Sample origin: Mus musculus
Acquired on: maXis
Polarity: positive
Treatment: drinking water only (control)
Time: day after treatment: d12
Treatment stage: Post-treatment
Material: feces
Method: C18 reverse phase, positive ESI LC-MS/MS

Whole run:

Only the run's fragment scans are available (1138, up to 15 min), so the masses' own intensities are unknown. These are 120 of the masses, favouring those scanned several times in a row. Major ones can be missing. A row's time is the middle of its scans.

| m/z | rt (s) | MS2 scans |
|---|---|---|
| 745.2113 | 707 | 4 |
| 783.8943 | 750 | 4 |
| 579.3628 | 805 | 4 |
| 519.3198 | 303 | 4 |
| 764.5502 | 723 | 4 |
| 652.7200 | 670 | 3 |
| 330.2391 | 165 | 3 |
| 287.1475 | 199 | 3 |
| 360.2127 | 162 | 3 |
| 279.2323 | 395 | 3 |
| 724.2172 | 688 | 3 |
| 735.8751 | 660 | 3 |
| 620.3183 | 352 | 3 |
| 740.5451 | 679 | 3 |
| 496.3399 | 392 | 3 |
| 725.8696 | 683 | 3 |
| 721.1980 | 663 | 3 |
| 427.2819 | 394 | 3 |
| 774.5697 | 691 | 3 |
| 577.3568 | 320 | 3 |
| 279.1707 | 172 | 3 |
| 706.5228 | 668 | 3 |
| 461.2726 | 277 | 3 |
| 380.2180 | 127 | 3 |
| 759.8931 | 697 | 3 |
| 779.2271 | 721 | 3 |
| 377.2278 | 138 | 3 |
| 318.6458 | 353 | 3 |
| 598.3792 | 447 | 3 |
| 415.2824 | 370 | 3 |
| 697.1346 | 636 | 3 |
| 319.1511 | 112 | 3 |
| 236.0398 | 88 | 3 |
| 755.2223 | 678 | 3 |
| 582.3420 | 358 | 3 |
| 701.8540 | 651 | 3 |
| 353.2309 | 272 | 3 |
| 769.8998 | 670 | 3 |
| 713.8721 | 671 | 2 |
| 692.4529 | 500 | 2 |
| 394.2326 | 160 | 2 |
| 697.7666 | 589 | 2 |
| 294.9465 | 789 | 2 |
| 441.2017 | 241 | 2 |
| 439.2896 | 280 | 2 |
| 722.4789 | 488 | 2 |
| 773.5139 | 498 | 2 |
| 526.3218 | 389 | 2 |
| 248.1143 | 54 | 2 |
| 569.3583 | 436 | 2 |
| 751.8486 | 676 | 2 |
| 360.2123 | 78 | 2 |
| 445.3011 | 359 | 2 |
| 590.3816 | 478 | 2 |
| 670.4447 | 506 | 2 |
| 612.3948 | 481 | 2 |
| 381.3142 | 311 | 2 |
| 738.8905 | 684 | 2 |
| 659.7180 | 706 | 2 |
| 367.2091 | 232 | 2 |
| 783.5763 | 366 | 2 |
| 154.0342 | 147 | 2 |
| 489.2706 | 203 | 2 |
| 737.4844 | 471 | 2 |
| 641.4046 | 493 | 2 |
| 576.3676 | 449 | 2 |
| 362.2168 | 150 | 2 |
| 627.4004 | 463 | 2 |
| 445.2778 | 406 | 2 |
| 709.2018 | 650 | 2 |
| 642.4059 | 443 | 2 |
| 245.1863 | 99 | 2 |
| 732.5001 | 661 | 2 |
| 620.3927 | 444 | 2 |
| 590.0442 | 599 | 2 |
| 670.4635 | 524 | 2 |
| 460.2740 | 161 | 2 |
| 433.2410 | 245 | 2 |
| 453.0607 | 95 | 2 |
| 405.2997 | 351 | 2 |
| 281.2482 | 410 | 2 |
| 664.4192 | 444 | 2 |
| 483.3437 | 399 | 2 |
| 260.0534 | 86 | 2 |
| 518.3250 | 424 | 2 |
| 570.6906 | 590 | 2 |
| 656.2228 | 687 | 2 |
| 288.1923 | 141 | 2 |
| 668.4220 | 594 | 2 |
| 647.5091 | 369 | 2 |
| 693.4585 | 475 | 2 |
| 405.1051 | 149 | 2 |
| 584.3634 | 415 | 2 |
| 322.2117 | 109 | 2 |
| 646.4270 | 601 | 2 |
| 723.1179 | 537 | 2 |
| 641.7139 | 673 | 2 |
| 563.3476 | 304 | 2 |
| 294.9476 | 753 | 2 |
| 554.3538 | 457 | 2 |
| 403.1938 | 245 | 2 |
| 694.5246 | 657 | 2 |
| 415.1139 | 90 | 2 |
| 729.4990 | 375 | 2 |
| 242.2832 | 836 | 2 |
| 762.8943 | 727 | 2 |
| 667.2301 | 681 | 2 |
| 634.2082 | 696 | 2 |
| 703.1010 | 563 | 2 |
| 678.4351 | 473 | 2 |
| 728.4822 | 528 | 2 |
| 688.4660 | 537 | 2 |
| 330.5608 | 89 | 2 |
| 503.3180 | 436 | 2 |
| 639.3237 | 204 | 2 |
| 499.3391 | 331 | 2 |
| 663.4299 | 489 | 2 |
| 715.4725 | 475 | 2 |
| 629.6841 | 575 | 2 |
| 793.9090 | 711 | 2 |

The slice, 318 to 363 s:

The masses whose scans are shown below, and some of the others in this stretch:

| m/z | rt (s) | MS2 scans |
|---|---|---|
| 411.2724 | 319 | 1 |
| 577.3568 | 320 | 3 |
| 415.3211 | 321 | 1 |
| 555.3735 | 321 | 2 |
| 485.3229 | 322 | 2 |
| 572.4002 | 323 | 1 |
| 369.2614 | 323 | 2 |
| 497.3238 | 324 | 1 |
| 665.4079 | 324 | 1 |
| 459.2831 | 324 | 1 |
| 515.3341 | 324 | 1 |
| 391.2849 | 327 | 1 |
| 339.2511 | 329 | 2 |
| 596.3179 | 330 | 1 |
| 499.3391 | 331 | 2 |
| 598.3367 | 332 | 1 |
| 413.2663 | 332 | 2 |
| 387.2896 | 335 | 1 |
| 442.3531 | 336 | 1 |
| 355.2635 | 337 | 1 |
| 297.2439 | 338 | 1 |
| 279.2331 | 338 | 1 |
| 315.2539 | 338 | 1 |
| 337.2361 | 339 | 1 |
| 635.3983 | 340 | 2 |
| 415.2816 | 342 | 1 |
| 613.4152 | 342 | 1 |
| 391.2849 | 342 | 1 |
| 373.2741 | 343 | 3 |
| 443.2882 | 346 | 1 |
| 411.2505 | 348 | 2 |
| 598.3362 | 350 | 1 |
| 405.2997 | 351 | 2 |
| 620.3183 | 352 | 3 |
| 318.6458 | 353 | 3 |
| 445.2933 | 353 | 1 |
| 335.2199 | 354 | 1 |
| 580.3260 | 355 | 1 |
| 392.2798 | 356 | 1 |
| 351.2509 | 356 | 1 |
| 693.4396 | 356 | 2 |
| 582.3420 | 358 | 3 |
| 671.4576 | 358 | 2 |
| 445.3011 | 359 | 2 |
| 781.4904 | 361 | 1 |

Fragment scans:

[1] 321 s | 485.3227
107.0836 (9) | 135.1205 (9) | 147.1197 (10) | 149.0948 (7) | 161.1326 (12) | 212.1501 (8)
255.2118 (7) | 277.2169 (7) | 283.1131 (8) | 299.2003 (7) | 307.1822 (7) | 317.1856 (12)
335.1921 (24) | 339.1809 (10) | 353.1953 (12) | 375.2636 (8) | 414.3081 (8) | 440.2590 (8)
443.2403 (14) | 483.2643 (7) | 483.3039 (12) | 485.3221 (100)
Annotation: Low-mass fragments fit 161.1326 C12H17+.

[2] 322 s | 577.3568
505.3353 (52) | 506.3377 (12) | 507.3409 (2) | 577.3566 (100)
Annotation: Tentative composition C40H46N2Na+. Another ion of the same compound would help confirm this.

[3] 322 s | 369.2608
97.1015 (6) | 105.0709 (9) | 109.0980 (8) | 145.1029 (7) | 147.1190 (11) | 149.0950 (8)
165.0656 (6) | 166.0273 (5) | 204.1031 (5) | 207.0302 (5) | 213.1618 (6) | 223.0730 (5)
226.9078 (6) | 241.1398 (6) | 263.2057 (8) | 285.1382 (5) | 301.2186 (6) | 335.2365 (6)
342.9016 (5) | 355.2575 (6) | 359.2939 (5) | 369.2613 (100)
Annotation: Tentative composition C21H37O5+. A better scan would help confirm this.

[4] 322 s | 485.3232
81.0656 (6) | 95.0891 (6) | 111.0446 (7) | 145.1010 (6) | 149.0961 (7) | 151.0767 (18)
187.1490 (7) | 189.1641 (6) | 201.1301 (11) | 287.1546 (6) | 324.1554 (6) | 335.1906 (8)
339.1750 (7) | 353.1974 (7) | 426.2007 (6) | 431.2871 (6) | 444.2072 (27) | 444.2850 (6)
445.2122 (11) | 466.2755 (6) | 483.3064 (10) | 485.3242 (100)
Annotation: Tentative composition C30H45O5+. This spectrum alone may not be enough to confirm it.

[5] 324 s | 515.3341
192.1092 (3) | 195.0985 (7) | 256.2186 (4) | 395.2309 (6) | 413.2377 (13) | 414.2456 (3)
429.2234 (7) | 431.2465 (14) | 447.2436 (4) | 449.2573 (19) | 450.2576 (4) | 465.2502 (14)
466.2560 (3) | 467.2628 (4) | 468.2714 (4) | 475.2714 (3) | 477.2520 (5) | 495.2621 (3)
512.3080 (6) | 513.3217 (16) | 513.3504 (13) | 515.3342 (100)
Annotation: Tentative composition C26H47N2O8+. A better scan would help confirm this.

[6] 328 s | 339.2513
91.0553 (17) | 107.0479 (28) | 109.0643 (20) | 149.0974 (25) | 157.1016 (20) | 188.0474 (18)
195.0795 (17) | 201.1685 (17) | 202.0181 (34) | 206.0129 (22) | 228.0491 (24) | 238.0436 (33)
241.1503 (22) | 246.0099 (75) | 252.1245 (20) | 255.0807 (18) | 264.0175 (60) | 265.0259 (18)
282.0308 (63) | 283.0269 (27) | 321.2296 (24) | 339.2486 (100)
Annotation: Low-mass fragments fit 91.0553 C7H7+. Commonly read as 91.0553 (benzyl or tropylium), though other structures fit.

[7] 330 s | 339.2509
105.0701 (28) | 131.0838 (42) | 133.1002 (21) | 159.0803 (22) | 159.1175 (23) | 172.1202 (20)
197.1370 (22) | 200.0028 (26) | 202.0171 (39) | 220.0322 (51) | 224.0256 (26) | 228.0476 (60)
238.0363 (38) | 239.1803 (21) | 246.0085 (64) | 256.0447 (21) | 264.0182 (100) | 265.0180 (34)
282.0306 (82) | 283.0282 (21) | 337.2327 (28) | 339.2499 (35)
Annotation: Tentative composition C20H35O4+. A better scan would help confirm this. Much of the strong signal is not assigned to this ion.

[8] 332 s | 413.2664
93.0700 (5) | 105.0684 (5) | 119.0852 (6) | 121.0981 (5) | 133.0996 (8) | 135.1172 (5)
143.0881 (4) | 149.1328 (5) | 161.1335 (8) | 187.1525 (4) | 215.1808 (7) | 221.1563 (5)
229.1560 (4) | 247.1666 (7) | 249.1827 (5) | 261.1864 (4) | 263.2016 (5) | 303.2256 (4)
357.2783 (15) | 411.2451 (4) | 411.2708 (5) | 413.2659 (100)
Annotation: Tentative composition C24H38NaO4+. (p = 0.83).
Peaks: 93.0700 C7H9+ | 119.0852 C9H11+ | 135.1172 C10H15+ | 149.1328 C11H17+ | 161.1335 C12H17+ | 215.1808 C16H23+ | 229.1560 C14H22NaO+ | 247.1666 C14H24NaO2+ | 249.1827 C14H26NaO2+ | 261.1864 C17H25O2+ | 263.2016 C17H27O2+ | 413.2659 C24H38NaO4+ (precursor)

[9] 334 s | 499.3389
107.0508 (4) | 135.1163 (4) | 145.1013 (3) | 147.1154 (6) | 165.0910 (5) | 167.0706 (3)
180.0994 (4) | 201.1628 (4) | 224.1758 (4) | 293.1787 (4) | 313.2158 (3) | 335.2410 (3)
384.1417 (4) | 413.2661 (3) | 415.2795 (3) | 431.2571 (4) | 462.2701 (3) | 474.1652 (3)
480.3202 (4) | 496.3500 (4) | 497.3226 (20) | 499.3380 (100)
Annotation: Tentative composition C24H52O8P+. This spectrum alone may not be enough to confirm it.

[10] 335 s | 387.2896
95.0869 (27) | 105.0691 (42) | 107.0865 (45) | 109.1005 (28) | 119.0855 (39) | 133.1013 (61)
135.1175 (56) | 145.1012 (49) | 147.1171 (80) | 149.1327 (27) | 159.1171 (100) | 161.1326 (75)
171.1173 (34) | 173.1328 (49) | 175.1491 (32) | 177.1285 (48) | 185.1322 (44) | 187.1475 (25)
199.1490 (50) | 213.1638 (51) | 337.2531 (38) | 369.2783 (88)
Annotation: [M+H-2H2O]+ of C25H42O5; probably COC(=O)CCC(C)C1CCC2C3C(O)C(O)C4CC(O)CCC4(C)C3CCC12C or a near isomer. (p = 0.83). Likely class: Steroids and steroid derivatives.
Structure candidates, most likely first: COC(=O)CCC(C)C1CCC2C3C(O)C(O)C4CC(O)CCC4(C)C3CCC12C as [M+H-2H2O]+: 0.23 | COC(=O)CCC(C)C1CCC2C3C(O)CC4(O)CC(O)CCC4(C)C3CCC12C as [M+H-2H2O]+: 0.08 | COC(=O)CCC(C)C1CCC2C3CC(=O)C4CC(O)CCC4(C)C3CCC12C as [M+H-H2O]+: 0.04 | other: 0.65
Peaks: 95.0869 C7H11+ | 105.0691 C8H9+ | 107.0865 C8H11+ | 109.1005 C8H13+ | 119.0855 C9H11+ | 133.1013 C10H13+ | 135.1175 C10H15+ | 145.1012 C11H13+ | 147.1171 C11H15+ | 149.1327 C11H17+ | 159.1171 C12H15+ | 161.1326 C12H17+ | 171.1173 C13H15+ | 173.1328 C13H17+ | 175.1491 C13H19+ | 177.1285 C12H17O+ | 185.1322 C14H17+ | 187.1475 C14H19+ | 199.1490 C15H19+ | 213.1638 C16H21+ | 337.2531 C24H33O+ | 369.2783 C25H37O2+ (H2O lost)

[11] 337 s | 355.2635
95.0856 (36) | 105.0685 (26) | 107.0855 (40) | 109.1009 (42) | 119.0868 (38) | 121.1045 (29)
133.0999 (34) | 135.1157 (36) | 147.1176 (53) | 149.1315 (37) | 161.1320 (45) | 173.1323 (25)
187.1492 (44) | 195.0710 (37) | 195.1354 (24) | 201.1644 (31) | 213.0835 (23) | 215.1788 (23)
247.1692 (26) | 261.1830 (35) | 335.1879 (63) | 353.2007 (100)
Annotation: Tentative composition C24H35O2+.

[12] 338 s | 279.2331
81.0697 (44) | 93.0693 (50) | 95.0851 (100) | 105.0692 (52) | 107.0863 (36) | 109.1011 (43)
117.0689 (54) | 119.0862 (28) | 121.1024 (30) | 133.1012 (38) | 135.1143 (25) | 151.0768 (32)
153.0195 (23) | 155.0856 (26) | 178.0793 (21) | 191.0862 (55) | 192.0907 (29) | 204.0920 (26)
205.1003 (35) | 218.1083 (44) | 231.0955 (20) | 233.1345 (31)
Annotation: The ion is C18H31O2+.

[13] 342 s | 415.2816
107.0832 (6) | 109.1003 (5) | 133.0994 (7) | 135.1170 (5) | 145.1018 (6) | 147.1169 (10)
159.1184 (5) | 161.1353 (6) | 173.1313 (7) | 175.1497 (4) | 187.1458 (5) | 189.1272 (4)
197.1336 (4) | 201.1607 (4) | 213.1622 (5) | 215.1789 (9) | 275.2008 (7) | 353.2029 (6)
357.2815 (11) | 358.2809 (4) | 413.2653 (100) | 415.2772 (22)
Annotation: The ion is C24H40NaO4+.

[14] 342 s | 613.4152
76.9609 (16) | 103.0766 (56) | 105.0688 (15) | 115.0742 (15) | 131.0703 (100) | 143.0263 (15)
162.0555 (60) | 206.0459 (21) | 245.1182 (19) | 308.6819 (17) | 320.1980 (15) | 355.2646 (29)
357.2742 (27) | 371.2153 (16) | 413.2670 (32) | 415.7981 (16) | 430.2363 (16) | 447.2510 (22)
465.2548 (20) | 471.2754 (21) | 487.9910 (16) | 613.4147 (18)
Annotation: Low-mass fragments fit 103.0766 C5H11O2+.

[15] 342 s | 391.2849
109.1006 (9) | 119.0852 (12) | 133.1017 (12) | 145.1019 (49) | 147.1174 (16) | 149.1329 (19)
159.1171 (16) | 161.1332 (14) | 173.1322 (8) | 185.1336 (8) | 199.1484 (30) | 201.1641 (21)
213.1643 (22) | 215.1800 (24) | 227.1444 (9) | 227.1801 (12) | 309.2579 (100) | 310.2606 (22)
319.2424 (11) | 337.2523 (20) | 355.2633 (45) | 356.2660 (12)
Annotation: [M+H]+ of 12-Ketolithocholic acid (C24H38O4); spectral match. CC(CCC(=O)O)C1CCC2C3CCC4CC(O)CCC4(C)C3CC(=O)C12C. Belongs to Lipids and lipid-like molecules / Steroids and steroid derivatives.
Peaks: 109.1006 C8H13+ | 119.0852 C9H11+ | 133.1017 C10H13+ | 145.1019 C11H13+ | 147.1174 C11H15+ | 149.1329 C11H17+ | 159.1171 C12H15+ | 161.1332 C12H17+ | 173.1322 C13H17+ | 185.1336 C14H17+ | 199.1484 C15H19+ | 201.1641 C15H21+ | 213.1643 C16H21+ | 215.1800 C16H23+ | 227.1801 C17H23+ | 309.2579 C23H33+ | 319.2424 C24H31+ | 337.2523 C24H33O+ (3 H2O lost) | 355.2633 C24H35O2+ (2 H2O lost)

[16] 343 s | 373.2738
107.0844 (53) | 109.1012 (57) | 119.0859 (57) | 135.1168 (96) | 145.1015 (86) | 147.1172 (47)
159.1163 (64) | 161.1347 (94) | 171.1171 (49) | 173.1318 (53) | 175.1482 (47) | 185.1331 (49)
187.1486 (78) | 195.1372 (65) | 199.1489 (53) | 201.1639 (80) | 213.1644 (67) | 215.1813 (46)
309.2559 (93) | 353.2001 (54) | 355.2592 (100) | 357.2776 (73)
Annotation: Appears at about the same time as scan 15, and together they fit one molecule, C24H38O4, as [M+H]+ there and [M+H-H2O]+ here. The ion is then C24H37O3+.
Peaks: 107.0844 C8H11+ | 109.1012 C8H13+ | 119.0859 C9H11+ | 135.1168 C10H15+ | 145.1015 C11H13+ | 147.1172 C11H15+ | 159.1163 C12H15+ | 171.1171 C13H15+ | 173.1318 C13H17+ | 175.1482 C13H19+ | 185.1331 C14H17+ | 187.1486 C14H19+ | 195.1372 C12H19O2+ | 199.1489 C15H19+ | 201.1639 C15H21+ | 213.1644 C16H21+ | 215.1813 C16H23+ | 309.2559 C23H33+ (CH2O2 + H2O lost)

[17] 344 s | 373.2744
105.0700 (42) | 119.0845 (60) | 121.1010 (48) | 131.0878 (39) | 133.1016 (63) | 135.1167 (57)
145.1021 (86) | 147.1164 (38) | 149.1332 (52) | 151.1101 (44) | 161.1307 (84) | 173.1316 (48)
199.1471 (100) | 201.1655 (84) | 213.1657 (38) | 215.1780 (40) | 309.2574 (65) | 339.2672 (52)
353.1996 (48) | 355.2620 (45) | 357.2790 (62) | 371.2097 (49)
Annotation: Comes out with scan 15, and the two masses fit one molecule, C24H38O4, as [M+H]+ there and [M+H-H2O]+ here. [M+H-H2O]+ of C24H38O4; probably 12-Ketolithocholic acid, CC(CCC(=O)O)C1CCC2C3CCC4CC(O)CCC4(C)C3CC(=O)C12C or a near isomer. (p = 0.82). Likely class: Steroids and steroid derivatives.
Structure candidates for C24H38O4 [M+H-H2O]+, most likely first: 12-Ketolithocholic acid, CC(CCC(=O)O)C1CCC2C3CCC4CC(O)CCC4(C)C3CC(=O)C12C: 0.28 | 3a,7k-chenodeoxy-cholic-acid, CC(CCC(=O)O)C1CCC2C3C(=O)CC4CC(O)CCC4(C)C3CCC12C: 0.07 | 7beta-Hydroxy-12-oxo-5beta-cholan-24-oic Acid, CC(CCC(=O)O)C1CCC2C3C(O)CC4CCCCC4(C)C3CC(=O)C12C: 0.05 | 3beta-Hydroxy-11-oxo-5beta-cholan-24-oic Acid, CC(CCC(=O)O)C1CCC2C3CCC4CC(O)CCC4(C)C3C(=O)CC12C: 0.05 | other: 0.55
Peaks: 105.0700 C8H9+ | 119.0845 C9H11+ | 121.1010 C9H13+ | 133.1016 C10H13+ | 135.1167 C10H15+ | 145.1021 C11H13+ | 147.1164 C11H15+ | 149.1332 C11H17+ | 173.1316 C13H17+ | 199.1471 C15H19+ | 201.1655 C15H21+ | 213.1657 C16H21+ | 215.1780 C16H23+ | 309.2574 C23H33+ (CH2O2 + H2O lost) | 355.2620 C24H35O2+ (H2O lost)

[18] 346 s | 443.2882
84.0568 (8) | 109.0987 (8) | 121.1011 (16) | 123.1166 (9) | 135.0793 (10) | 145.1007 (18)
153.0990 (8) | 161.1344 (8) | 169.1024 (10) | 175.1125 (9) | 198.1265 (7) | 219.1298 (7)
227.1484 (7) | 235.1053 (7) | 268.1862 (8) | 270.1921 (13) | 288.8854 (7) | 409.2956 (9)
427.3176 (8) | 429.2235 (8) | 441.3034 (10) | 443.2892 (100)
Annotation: Tentative composition C24H40N2NaO4+. A better scan would help confirm this. (p = 0.73).
Peaks: 121.1011 C9H13+ | 123.1166 C9H15+ | 135.0793 C7H12NaO+ | 145.1007 C11H13+ | 153.0990 C6H14N2NaO+ | 169.1024 C13H13+ | 175.1125 C12H15O+ | 235.1053 C10H16N2NaO3+ | 443.2892 C24H40N2NaO4+ (precursor)

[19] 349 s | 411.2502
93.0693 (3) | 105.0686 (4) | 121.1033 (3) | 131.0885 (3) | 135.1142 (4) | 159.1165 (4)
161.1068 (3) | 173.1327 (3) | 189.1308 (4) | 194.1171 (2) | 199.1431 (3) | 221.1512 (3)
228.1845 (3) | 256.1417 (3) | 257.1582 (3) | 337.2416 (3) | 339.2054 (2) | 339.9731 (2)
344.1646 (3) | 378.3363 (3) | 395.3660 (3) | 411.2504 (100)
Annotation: Tentative composition C24H36NaO4+.

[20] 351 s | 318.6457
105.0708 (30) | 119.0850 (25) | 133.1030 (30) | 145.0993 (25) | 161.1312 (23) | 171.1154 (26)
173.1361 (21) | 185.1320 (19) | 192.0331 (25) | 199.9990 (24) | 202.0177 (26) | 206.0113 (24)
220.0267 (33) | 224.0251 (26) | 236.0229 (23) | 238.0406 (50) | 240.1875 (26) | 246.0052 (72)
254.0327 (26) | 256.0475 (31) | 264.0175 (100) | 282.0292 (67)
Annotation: Low-mass fragments fit 105.0708 C8H9+.

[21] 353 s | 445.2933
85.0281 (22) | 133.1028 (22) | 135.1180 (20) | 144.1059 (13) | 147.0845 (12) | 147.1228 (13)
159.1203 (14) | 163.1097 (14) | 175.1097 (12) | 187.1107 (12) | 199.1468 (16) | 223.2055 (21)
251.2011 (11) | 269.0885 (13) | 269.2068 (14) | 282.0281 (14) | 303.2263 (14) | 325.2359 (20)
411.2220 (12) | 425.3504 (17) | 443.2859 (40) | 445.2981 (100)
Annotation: Low-mass fragments fit 135.1180 C10H15+.

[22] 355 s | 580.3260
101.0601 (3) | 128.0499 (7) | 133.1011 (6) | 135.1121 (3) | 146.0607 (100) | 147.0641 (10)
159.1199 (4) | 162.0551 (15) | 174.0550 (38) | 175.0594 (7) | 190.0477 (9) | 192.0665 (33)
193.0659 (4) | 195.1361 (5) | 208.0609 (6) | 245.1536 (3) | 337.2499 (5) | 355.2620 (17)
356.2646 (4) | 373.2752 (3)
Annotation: Low-mass fragments fit 133.1011 C10H13+, 128.0499 C9H6N+.

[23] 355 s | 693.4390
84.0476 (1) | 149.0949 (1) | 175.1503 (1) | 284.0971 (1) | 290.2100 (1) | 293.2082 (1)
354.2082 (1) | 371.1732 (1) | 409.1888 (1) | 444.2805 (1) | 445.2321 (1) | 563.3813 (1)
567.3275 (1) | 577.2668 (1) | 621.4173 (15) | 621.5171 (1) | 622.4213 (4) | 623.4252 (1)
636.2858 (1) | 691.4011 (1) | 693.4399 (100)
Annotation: Tentative composition C33H66NaO13+. (p = 0.62).
Structure candidates for C33H66O13 [M+Na]+, most likely first: CC(O)COC(C)COC(C)COC(C)COC(C)COC(C)COC(C)COC(C)COC(C)COC(C)COCCC(=O)O: 0.49 | other: 0.51
Peaks: 293.2082 C16H30NaO3+ | 371.1732 C18H27O8+ | 693.4399 C33H66NaO13+ (precursor)

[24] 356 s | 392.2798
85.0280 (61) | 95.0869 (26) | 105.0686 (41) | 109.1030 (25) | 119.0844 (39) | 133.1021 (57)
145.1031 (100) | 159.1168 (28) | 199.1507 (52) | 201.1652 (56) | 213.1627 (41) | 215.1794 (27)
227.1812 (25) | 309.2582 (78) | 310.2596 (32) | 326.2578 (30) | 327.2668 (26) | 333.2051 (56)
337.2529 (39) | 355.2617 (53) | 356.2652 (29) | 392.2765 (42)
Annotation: Tentative composition C23H38NO4+.

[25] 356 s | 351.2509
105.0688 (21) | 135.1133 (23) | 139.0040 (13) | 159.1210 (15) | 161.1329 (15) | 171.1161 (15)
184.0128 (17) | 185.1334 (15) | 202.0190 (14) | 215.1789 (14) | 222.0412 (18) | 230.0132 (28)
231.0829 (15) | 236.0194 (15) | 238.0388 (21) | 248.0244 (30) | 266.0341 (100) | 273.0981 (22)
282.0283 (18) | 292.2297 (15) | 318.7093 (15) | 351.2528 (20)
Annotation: Low-mass fragments fit 161.1329 C12H17+.

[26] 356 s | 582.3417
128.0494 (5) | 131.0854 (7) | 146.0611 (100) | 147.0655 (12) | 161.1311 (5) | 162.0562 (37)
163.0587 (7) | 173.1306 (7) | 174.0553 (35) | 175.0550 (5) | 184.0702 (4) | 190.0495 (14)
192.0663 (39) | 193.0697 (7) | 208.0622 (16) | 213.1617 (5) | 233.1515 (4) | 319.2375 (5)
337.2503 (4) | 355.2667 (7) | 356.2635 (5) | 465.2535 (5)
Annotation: Tentative composition C34H48NO7+. A better scan would help confirm this. (p = 0.71).
Peaks: 128.0494 C9H6N+ | 131.0854 C10H11+ | 146.0611 C9H8NO+ | 162.0562 C9H8NO2+ | 174.0553 C10H8NO2+ | 190.0495 C10H8NO3+ | 192.0663 C10H10NO3+ | 208.0622 C10H10NO4+ | 337.2503 C24H33O+

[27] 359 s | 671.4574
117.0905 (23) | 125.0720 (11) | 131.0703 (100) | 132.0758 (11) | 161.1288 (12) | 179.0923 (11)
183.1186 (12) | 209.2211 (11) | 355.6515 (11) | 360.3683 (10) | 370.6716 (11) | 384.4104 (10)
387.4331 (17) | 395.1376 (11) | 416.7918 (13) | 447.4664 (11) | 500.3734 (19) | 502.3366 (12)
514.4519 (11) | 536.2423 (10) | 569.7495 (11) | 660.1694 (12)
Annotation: Tentative composition C33H67O13+. A better scan would help confirm this.

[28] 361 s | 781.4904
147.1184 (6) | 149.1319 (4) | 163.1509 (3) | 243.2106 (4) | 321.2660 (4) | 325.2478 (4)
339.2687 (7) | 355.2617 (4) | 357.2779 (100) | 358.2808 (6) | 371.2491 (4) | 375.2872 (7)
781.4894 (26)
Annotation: Tentative composition C46H69O10+. (p = 0.55).
Peaks: 147.1184 C11H15+ | 149.1319 C11H17+ | 339.2687 C24H35O+ | 355.2617 C24H35O2+ | 357.2779 C24H37O2+ | 375.2872 C24H39O3+ | 781.4894 C46H69O10+ (precursor)

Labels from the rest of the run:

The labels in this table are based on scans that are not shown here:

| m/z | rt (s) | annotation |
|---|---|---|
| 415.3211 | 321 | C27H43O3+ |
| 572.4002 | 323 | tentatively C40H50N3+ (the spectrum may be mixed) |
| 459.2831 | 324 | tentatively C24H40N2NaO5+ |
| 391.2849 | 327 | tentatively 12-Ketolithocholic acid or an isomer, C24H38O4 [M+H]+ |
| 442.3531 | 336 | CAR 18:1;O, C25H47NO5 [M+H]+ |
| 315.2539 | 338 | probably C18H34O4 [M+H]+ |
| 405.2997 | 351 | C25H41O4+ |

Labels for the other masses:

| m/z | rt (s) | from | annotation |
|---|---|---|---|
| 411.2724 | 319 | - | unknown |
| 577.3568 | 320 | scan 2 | tentatively C40H46N2Na+ |
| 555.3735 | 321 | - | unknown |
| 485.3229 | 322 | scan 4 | tentatively C30H45O5+ |
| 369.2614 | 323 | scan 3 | tentatively C21H37O5+ |
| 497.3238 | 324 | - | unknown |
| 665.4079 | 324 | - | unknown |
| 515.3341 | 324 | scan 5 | tentatively C26H47N2O8+ |
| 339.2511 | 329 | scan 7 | tentatively C20H35O4+ (the spectrum may be mixed) |
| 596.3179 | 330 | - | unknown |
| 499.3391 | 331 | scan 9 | tentatively C24H52O8P+ |
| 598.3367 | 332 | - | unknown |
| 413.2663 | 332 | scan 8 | tentatively C24H38NaO4+ |
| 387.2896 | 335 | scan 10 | likely COC(=O)CCC(C)C1CCC2C3C(O)C(O)C4CC(O)CCC4(C)C3CCC12C or an isomer, C25H42O5 [M+H-2H2O]+ |
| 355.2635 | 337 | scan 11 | tentatively C24H35O2+ |
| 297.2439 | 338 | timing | probably [M+H-H2O]+ of the molecule that gives 315.2539 (C18H34O4) |
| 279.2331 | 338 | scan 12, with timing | probably [M+H-2H2O]+ of the molecule that gives 315.2539 (C18H34O4) |
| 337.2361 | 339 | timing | probably [M+Na]+ of the molecule that gives 315.2539 (C18H34O4) |
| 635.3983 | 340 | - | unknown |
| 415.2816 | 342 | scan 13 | probably C24H40NaO4+ |
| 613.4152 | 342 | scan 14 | unknown |
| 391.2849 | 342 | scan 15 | putatively 12-Ketolithocholic acid, C24H38O4 [M+H]+ |
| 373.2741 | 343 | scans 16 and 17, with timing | probably [M+H-H2O]+ of the molecule that gives 391.2849 (putatively 12-Ketolithocholic acid) |
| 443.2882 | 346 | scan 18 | tentatively C24H40N2NaO4+ |
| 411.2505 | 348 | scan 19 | tentatively C24H36NaO4+ |
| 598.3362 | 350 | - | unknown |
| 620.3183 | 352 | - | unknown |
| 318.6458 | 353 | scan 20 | unknown |
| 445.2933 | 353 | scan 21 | unknown |
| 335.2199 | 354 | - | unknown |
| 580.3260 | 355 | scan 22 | unknown |
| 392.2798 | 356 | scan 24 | tentatively C23H38NO4+ |
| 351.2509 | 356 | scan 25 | unknown |
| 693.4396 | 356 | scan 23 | tentatively C33H66NaO13+ |
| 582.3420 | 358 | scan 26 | tentatively C34H48NO7+ |
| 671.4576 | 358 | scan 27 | tentatively C33H67O13+ |
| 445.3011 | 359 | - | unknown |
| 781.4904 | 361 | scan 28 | tentatively C46H69O10+ |

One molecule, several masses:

- At 338 s, 4 masses probably come from one molecule, C18H34O4: 315.2539 [M+H]+, 337.2361 [M+Na]+, 297.2439 [M+H-H2O]+ and 279.2331 [M+H-2H2O]+.
- At 342 s, 2 masses probably come from one molecule, putatively 12-Ketolithocholic acid (C24H38O4): 391.2849 [M+H]+ and 373.2741 [M+H-H2O]+.